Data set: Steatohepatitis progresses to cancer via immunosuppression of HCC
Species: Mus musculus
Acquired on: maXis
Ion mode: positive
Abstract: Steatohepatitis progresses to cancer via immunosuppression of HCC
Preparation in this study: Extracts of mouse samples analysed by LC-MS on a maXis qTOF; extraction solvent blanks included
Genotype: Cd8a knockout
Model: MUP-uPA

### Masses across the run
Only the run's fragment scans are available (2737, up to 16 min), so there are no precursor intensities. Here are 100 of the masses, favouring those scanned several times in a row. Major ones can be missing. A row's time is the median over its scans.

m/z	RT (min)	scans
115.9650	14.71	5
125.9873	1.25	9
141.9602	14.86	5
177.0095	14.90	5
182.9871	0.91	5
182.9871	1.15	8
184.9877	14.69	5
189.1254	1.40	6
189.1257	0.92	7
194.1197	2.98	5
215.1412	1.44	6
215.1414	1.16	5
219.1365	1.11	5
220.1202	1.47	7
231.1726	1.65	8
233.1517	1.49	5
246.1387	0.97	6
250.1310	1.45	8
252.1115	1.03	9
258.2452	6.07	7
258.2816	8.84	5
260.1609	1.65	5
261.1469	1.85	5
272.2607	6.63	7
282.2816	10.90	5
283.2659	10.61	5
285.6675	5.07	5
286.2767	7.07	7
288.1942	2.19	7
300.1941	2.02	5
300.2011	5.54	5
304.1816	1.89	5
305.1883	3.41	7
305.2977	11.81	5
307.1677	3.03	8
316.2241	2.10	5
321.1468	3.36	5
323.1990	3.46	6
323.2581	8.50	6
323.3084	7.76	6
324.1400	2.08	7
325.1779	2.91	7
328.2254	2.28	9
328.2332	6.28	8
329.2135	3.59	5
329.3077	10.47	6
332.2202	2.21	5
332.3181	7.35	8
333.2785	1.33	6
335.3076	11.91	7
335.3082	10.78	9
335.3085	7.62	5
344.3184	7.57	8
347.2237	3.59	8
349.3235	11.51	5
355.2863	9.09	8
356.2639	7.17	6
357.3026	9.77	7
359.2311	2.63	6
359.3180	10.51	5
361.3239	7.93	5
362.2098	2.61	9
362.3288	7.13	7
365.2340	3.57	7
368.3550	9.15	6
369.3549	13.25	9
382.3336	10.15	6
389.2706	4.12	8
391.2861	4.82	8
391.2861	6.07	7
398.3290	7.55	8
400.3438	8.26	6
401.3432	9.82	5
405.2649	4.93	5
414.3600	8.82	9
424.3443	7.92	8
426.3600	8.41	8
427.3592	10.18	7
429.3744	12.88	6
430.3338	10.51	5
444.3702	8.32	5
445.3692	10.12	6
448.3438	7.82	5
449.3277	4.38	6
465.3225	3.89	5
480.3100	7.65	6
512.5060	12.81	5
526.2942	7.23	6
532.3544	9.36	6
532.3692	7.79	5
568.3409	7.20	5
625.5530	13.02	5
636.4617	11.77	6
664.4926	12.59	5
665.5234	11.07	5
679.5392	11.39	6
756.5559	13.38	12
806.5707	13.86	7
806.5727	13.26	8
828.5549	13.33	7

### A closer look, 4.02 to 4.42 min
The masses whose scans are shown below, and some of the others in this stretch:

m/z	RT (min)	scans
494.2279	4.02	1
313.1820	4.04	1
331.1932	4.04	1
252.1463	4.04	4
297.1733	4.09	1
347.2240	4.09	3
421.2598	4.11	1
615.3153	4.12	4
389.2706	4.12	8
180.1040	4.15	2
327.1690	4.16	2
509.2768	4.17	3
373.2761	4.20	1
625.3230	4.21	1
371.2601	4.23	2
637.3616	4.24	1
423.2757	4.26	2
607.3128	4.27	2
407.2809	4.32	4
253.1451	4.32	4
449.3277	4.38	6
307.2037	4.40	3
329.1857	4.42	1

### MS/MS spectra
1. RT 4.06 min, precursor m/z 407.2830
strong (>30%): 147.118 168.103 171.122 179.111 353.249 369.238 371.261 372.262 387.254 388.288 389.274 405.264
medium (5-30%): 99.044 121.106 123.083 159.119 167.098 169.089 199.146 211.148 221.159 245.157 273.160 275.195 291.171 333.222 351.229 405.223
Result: Ion formula probably C24H39O5+.

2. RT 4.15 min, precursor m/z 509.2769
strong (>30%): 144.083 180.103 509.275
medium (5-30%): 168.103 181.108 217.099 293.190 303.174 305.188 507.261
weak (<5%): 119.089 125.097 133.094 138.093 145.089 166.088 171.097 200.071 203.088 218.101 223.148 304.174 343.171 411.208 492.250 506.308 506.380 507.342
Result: Tentative formulas, best first: C28H37N4O5+ 0.27.

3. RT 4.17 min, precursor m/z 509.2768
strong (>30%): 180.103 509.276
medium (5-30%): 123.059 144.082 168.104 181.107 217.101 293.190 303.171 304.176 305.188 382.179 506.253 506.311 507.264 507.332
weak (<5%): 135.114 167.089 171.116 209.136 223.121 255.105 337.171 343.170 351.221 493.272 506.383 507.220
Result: Tentative formulas, best first: C28H37N4O5+ 0.19.

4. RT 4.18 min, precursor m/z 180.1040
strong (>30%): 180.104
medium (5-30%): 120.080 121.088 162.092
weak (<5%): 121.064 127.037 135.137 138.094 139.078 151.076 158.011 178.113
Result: Ion formula probably C10H14NO2+. This scan alone may not settle the call.

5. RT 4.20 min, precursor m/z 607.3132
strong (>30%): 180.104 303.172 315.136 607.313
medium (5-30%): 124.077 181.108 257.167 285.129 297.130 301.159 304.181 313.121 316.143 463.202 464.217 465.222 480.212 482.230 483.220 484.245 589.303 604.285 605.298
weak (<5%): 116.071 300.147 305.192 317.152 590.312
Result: Likely formula C33H42N4O7 ([M+H]+, ion C33H43N4O7+). This scan alone may not settle the call. Confidence 0.78.
Assigned peaks:
  607.313 = C33H43N4O7+ (precursor)
  589.303 = C33H41N4O6+ (loss of H2O)
  484.245 = C26H34N3O6+
  482.230 = C26H32N3O6+
  480.212 = C26H30N3O6+
  464.217 = C26H30N3O5+
  316.143 = C14H22NO7+
  313.121 = C17H17N2O4+
  305.192 = C22H25O+
  297.130 = C22H17O+
  257.167 = C16H21N2O+
  180.104 = C10H14NO2+
  124.077 = C7H10NO+
  116.071 = C5H10NO2+

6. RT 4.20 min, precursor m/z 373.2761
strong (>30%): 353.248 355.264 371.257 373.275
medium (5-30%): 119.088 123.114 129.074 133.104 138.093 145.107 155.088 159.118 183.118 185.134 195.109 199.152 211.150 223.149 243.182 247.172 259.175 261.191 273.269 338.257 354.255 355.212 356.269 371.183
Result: Composition C24H37O3+; not identified further.

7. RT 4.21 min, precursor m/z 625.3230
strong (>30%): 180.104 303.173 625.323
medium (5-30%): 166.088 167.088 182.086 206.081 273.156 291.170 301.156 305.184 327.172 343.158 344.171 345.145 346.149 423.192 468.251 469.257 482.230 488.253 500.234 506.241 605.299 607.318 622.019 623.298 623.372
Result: Neutral losses: H2O to 607.318.

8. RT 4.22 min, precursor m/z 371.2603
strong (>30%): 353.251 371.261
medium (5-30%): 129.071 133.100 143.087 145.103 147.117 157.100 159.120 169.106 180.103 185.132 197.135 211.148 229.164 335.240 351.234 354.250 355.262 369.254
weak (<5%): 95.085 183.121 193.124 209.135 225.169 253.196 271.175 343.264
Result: Composition C24H35O3+; not identified further. May be an in-source fragment. Confidence 1.00.
Assigned peaks:
  371.261 = C24H35O3+ (precursor)
  353.251 = C24H33O2+ (loss of H2O)
  343.264 = C23H35O2+ (loss of CO)
  335.240 = C24H31O+ (loss of 2 H2O)
  253.196 = C19H25+
  211.148 = C16H19+
  209.135 = C16H17+
  197.135 = C15H17+
  193.124 = C12H17O2+
  159.120 = C12H15+
  147.117 = C11H15+
  145.103 = C11H13+
  143.087 = C11H11+
  133.100 = C10H13+
  129.071 = C10H9+
  95.085 = C7H11+

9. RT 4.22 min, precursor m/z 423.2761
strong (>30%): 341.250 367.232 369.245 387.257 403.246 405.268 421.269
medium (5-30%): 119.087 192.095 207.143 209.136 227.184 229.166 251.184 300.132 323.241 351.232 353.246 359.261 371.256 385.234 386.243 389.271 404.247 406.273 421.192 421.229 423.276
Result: Ion formula probably C24H39O6+.

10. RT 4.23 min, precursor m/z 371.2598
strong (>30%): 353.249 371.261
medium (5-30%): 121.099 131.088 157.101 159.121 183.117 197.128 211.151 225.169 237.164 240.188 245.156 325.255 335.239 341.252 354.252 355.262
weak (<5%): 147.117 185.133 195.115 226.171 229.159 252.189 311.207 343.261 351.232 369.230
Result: Composition C24H35O3+; not identified further. May be an in-source fragment. Confidence 0.99.
Assigned peaks:
  371.261 = C24H35O3+ (precursor)
  353.249 = C24H33O2+ (loss of H2O)
  341.252 = C23H33O2+ (loss of CH2O)
  335.239 = C24H31O+ (loss of 2 H2O)
  325.255 = C23H33O+ (loss of CH2O2)
  311.207 = C21H27O2+ (loss of C3H8O)
  245.156 = C16H21O2+
  237.164 = C18H21+
  229.159 = C16H21O+
  211.151 = C16H19+
  185.133 = C14H17+
  183.117 = C14H15+
  157.101 = C12H13+
  147.117 = C11H15+
  131.088 = C10H11+

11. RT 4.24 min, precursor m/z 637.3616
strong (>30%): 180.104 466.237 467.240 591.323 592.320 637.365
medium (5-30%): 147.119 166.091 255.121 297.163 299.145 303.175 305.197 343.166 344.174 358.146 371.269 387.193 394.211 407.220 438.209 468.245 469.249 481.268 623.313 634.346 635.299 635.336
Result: Ion formula probably C35H49N4O7+. Confidence 0.69.
Assigned peaks:
  637.365 = C35H49N4O7+ (precursor)
  591.323 = C33H43N4O6+ (loss of C2H6O)
  469.249 = C25H33N4O5+
  468.245 = C27H34NO6+
  466.237 = C26H32N3O5+
  438.209 = C24H28N3O5+
  344.174 = C16H26NO7+
  299.145 = C22H19O+
  180.104 = C10H14NO2+
  147.119 = C11H15+

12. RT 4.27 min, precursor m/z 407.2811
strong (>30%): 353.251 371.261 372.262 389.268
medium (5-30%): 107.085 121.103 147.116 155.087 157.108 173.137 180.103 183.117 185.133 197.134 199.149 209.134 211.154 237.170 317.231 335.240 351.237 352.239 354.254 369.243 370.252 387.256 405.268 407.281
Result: [M+H]+ of C24H38O5; a weak lead is 3-Dehydrocholic acid, CC(CCC(=O)O)C1CCC2C3C(O)CC4CC(=O)CCC4(C)C3CC(O)C12C or something close to it. Confidence 0.51. Likely class: Steroids and steroid derivatives.
Ranked candidates for C24H38O5 [M+H]+:
  3-Dehydrocholic acid, CC(CCC(=O)O)C1CCC2C3C(O)CC4CC(=O)CCC4(C)C3CC(O)C12C: 0.24
  not listed: 0.76
Assigned peaks:
  407.281 = C24H39O5+ (precursor)
  389.268 = C24H37O4+ (loss of H2O)
  371.261 = C24H35O3+ (loss of 2 H2O)
  353.251 = C24H33O2+ (loss of 3 H2O)
  335.240 = C24H31O+
  237.170 = C11H25O5+
  209.134 = C16H17+
  199.149 = C15H19+
  197.134 = C15H17+
  185.133 = C14H17+
  183.117 = C14H15+
  155.087 = C12H11+
  147.116 = C11H15+
  121.103 = C9H13+
  107.085 = C8H11+

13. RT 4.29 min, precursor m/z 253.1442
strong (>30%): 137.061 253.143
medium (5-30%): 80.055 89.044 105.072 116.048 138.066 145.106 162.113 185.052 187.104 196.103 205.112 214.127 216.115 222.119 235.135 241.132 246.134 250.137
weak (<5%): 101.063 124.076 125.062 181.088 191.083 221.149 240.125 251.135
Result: Ion formula probably C14H21O4+. Confidence 0.59.
Ranked candidates for C14H20O4 [M+H]+:
  COc1cc(CCCCCCC(=O)O)ccc1O (in silico): 0.08
  ethyl 2-[(3-hydroxy-4-methoxyphenyl)methyl]butanoate, CCOC(=O)C(CC)Cc1ccc(OC)c(O)c1: 0.05
  not listed: 0.87
Assigned peaks:
  235.135 = C14H19O3+ (loss of H2O)
  181.088 = C10H13O3+ (loss of C4H8O)
  137.061 = C8H9O2+
  125.062 = C7H9O2+
  105.072 = C8H9+

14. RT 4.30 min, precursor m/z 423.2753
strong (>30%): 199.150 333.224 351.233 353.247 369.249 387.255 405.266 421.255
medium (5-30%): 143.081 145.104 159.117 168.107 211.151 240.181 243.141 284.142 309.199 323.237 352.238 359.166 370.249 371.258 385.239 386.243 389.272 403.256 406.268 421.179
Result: Ion formula probably C24H39O6+. Confidence 0.83.
Ranked candidates for C24H38O6 [M+H]+:
  CC(CCC(=O)O)C1CCC2C3C(O)CC4CC(O)CCC4(C)C3C(=O)C(O)C12C: 0.10
  CC(CCC(=O)O)C1CCC2C3C(=O)C(O)C4CC(O)CCC4(C)C3CC(O)C12C: 0.04
  not listed: 0.86
Assigned peaks:
  405.266 = C24H37O5+ (loss of H2O)
  387.255 = C24H35O4+ (loss of 2 H2O)
  369.249 = C24H33O3+ (loss of 3 H2O)
  351.233 = C24H31O2+
  333.224 = C24H29O+
  323.237 = C23H31O+
  211.151 = C16H19+
  199.150 = C15H19+
  159.117 = C12H15+
  145.104 = C11H13+

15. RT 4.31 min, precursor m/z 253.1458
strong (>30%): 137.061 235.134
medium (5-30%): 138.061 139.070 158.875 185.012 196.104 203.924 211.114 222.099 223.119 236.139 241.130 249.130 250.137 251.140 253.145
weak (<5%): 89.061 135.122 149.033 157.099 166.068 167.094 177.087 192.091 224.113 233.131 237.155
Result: Composition C14H21O4+; not identified further. This scan alone may not settle the call. Confidence 0.92.
Assigned peaks:
  235.134 = C14H19O3+ (loss of H2O)
  137.061 = C8H9O2+

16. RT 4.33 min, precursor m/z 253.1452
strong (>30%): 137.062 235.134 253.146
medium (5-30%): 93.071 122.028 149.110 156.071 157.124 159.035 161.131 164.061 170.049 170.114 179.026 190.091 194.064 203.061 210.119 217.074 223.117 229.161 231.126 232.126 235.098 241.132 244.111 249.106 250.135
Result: Ion formula probably C14H21O4+. Confidence 0.60.
Ranked candidates for C14H20O4 [M+H]+:
  ethyl 2-[(3-hydroxy-4-methoxyphenyl)methyl]butanoate, CCOC(=O)C(CC)Cc1ccc(OC)c(O)c1: 0.08
  COc1cc(CCCCCCC(=O)O)ccc1O (in silico): 0.05
  not listed: 0.87
Assigned peaks:
  253.146 = C14H21O4+ (precursor)
  235.134 = C14H19O3+ (loss of H2O)
  157.124 = C9H17O2+ (loss of C5H4O2)
  137.062 = C8H9O2+
  93.071 = C7H9+

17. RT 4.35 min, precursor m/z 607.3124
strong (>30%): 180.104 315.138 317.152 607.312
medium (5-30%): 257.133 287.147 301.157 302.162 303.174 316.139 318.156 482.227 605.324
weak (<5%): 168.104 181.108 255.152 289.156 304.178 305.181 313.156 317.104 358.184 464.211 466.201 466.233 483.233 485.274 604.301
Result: Likely formula C33H42N4O7 ([M+H]+, ion C33H43N4O7+). Confidence 0.96.
Ranked candidates for C33H42N4O7 [M+H]+:
  C=CC1=C(C)C(Cc2[nH]c(Cc3[nH]c(C=C4NC(=O)C(C)C4CC)c(C)c3CCC(=O)O)c(CC(O)C(=O)O)c2C)NC1=O: 0.08
  C=CC1=C(C)C(Cc2[nH]c(Cc3[nH]c(C=C4NC(=O)C(C)C4CCO)c(C)c3CCC(=O)O)c(CCC(=O)O)c2C)NC1=O: 0.04
  C=CC1=C(C)C(Cc2[nH]c(Cc3[nH]c(C=C4NC(=O)C(C)C4C(C)O)c(C)c3CCC(=O)O)c(CCC(=O)O)c2C)NC1=O: 0.04
  CC=C1C(=O)NC(Cc2[nH]c(Cc3[nH]c(C=C4NC(=O)C(C)C4CC)c(C)c3CCC(=O)O)c(CCC(=O)O)c2C)C1=CO: 0.03
  not listed: 0.81
Assigned peaks:
  607.312 = C33H43N4O7+ (precursor)
  358.184 = C24H24NO2+
  317.152 = C17H21N2O4+
  301.157 = C17H21N2O3+
  287.147 = C21H19O+
  180.104 = C10H14NO2+
  168.104 = C9H14NO2+

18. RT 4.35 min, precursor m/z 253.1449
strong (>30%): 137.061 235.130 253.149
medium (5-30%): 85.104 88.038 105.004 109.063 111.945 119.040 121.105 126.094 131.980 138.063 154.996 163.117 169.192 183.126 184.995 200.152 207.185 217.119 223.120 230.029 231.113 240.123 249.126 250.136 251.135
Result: Ion formula probably C14H21O4+. Confidence 0.53.
Ranked candidates for C14H20O4 [M+H]+:
  ethyl 2-[(3-hydroxy-4-methoxyphenyl)methyl]butanoate, CCOC(=O)C(CC)Cc1ccc(OC)c(O)c1: 0.06
  COc1cc(CCCCCCC(=O)O)ccc1O (in silico): 0.04
  not listed: 0.90
Assigned peaks:
  137.061 = C8H9O2+
  85.104 = C6H13+

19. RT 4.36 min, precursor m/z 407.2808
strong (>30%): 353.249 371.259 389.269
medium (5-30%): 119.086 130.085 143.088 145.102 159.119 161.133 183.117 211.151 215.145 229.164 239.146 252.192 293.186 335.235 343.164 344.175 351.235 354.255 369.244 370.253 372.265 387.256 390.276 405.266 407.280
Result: Composition C24H39O5+; not identified further. Confidence 1.00.
Assigned peaks:
  407.280 = C24H39O5+ (precursor)
  389.269 = C24H37O4+ (loss of H2O)
  371.259 = C24H35O3+ (loss of 2 H2O)
  353.249 = C24H33O2+ (loss of 3 H2O)
  215.145 = C15H19O+
  211.151 = C16H19+
  183.117 = C14H15+
  161.133 = C12H17+
  159.119 = C12H15+
  145.102 = C11H13+
  143.088 = C11H11+
  119.086 = C9H11+

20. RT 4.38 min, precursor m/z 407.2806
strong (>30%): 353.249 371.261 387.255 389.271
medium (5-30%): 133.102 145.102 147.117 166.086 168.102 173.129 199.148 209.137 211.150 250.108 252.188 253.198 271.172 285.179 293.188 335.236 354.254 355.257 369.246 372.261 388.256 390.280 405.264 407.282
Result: [M+H]+ of C24H38O5; a weak lead is 3-Dehydrocholic acid, CC(CCC(=O)O)C1CCC2C3C(O)CC4CC(=O)CCC4(C)C3CC(O)C12C or something close to it. Confidence 0.51.
Ranked candidates for C24H38O5 [M+H]+:
  3-Dehydrocholic acid, CC(CCC(=O)O)C1CCC2C3C(O)CC4CC(=O)CCC4(C)C3CC(O)C12C: 0.24
  not listed: 0.76
Assigned peaks:
  407.282 = C24H39O5+ (precursor)
  389.271 = C24H37O4+ (loss of H2O)
  371.261 = C24H35O3+ (loss of 2 H2O)
  353.249 = C24H33O2+ (loss of 3 H2O)
  335.236 = C24H31O+
  211.150 = C16H19+
  199.148 = C15H19+
  147.117 = C11H15+
  145.102 = C11H13+
  133.102 = C10H13+

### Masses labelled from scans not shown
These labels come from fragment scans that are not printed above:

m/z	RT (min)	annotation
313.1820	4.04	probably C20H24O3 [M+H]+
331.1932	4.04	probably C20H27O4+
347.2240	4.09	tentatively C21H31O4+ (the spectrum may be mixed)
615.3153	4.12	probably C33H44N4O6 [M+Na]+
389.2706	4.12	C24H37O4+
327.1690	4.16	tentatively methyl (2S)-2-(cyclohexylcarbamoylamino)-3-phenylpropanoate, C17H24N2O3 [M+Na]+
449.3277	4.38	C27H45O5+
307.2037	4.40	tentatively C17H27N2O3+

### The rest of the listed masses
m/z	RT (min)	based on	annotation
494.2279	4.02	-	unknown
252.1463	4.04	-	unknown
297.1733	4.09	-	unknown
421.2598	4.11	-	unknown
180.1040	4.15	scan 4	tentatively C10H14NO2+
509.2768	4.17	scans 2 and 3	unknown
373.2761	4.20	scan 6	probably C24H37O3+
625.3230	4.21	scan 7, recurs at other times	unknown (perhaps background, or a peak's tail)
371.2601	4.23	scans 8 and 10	C24H35O3+
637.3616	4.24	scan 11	tentatively C35H49N4O7+
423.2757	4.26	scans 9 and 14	tentatively C24H39O6+
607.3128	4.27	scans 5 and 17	probably C33H42N4O7 [M+H]+
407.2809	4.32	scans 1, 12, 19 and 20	tentatively 3-Dehydrocholic acid or an isomer, C24H38O5 [M+H]+
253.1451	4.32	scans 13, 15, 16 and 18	tentatively C14H21O4+
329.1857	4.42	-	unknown